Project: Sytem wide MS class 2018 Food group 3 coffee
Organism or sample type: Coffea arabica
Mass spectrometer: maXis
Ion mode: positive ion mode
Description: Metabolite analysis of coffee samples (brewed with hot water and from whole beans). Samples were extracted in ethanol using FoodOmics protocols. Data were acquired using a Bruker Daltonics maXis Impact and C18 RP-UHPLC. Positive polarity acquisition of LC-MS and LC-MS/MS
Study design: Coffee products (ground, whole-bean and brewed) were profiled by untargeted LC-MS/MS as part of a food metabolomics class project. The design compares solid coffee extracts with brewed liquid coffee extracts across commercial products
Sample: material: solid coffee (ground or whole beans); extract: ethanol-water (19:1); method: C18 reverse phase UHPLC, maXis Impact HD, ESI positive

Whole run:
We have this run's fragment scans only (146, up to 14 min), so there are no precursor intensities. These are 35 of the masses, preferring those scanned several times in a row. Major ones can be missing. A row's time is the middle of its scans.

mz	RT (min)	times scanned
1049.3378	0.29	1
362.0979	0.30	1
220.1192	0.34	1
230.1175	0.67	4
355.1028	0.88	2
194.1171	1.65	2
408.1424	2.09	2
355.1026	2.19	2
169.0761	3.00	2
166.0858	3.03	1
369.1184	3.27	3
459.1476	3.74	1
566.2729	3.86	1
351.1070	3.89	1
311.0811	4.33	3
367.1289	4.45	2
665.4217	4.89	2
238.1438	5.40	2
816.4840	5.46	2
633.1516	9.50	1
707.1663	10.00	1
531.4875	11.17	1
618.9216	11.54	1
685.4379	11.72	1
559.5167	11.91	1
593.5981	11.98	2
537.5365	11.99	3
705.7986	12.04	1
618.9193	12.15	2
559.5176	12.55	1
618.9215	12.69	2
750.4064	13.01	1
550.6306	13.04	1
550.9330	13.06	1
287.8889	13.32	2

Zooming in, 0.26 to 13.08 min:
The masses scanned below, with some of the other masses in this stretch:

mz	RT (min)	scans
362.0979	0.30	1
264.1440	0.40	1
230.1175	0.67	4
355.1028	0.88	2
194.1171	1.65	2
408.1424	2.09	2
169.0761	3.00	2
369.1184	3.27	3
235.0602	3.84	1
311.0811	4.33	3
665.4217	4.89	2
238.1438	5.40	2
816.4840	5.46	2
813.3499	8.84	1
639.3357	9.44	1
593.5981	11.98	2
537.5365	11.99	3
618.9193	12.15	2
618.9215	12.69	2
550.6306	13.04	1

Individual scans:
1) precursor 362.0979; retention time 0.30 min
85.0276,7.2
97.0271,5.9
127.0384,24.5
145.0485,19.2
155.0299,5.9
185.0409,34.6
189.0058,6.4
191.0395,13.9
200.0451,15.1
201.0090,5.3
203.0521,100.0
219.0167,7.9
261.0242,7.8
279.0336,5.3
Losses from the precursor: C6H10O5 to 200.0451. Fragments with one fitting formula: 85.0276 C4H5O2+.

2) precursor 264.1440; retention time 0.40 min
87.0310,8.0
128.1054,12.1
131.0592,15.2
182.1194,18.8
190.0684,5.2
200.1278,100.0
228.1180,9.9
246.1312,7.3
Best ion formula, uncertain: C11H22NO6+. The call may need more than this one scan.
Fragment ions: 200.1278: C10H18NO3+ (CH2O2 + H2O lost)

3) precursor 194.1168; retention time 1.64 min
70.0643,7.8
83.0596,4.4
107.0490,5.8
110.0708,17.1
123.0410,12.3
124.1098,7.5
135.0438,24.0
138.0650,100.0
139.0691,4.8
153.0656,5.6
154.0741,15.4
Losses from the precursor: C3H9N to 135.0438. Fragments with one fitting formula: 138.0650 C6H8N3O+, 107.0490 C7H7O+, 70.0643 C4H8N+.

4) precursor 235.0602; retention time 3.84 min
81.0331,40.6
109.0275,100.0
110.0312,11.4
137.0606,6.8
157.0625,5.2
[M+H]+ of C12H10O5, probably Cirsiumaldehyde, O=Cc1ccc(COCc2ccc(C=O)o2)o1.
Candidates for C12H10O5 [M+H]+, with the chance of each: 0.77 Cirsiumaldehyde, O=Cc1ccc(COCc2ccc(C=O)o2)o1; 0.23 something else
Fragment ions: 81.0331: C5H5O+; 109.0275: C6H5O2+ (*Cc1ccc(C=O)o1)

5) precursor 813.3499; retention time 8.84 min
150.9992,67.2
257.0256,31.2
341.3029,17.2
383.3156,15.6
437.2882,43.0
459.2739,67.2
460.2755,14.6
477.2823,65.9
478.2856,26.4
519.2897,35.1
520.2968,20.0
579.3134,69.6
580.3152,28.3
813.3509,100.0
Tentatively CCCCCCCCCCCCCCCCCC(=O)OCC(COC(=O)C(OC(C)=O)C(OC(C)=O)C(=O)O)OC(=O)C(OC(C)=O)C(OC(C)=O)C(=O)O or a related isomer (C37H58O18, [M+Na]+).
Fragment ions: 150.9992: C5H4NaO4+; 257.0256: C8H10NaO8+; 341.3029: C21H41O3+; 383.3156: C23H43O4+; 437.2882: C25H41O6+; 459.2739: C27H39O6+; 519.2897: C27H44NaO8+; 520.2968: C27H45NaO8+•; 813.3509: C37H58NaO18+ precursor

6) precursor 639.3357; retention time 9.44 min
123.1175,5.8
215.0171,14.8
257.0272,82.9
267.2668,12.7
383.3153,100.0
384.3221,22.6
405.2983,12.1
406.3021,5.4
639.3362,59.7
Tentatively CCCCCCCCCCCCCCCCCC(=O)OCC(COC(=O)C(OC(C)=O)C(OC(C)=O)C(=O)O)OC(C)=O or a related isomer (C31H52O12, [M+Na]+). Class: Carboxylic acids and derivatives.
Fragment ions: 215.0171: C8H7O7+; 267.2668: C18H35O+; 383.3153: C23H43O4+; 405.2983: C25H41O4+; 639.3362: C31H52NaO12+ precursor

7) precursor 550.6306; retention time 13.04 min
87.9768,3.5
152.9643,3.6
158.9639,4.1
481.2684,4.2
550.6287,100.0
Likely inorganic or metal-containing ion.

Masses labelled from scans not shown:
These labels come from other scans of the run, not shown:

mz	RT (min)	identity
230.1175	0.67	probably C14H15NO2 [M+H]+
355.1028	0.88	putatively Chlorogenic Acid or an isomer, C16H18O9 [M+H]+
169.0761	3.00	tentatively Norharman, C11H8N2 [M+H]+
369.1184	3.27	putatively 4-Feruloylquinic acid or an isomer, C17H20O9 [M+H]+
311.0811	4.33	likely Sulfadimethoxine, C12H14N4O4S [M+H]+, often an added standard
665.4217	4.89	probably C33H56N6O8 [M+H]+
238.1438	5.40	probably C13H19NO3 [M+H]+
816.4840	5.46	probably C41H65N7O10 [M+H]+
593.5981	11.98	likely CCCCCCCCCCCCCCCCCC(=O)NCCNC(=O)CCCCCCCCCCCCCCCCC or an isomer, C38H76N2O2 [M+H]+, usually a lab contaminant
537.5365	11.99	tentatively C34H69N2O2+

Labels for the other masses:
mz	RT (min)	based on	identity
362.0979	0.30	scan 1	unknown
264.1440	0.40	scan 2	tentatively C11H22NO6+
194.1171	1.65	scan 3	unknown
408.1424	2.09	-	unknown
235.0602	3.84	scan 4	likely Cirsiumaldehyde, C12H10O5 [M+H]+
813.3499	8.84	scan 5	tentatively CCCCCCCCCCCCCCCCCC(=O)OCC(COC(=O)C(OC(C)=O)C(OC(C)=O)C(=O)O)OC(=O)C(OC(C)=O)C(OC(C)=O)C(=O)O or an isomer, C37H58O18 [M+Na]+
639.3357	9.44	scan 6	tentatively CCCCCCCCCCCCCCCCCC(=O)OCC(COC(=O)C(OC(C)=O)C(OC(C)=O)C(=O)O)OC(C)=O or an isomer, C31H52O12 [M+Na]+
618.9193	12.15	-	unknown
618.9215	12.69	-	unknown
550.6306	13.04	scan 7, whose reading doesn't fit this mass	unknown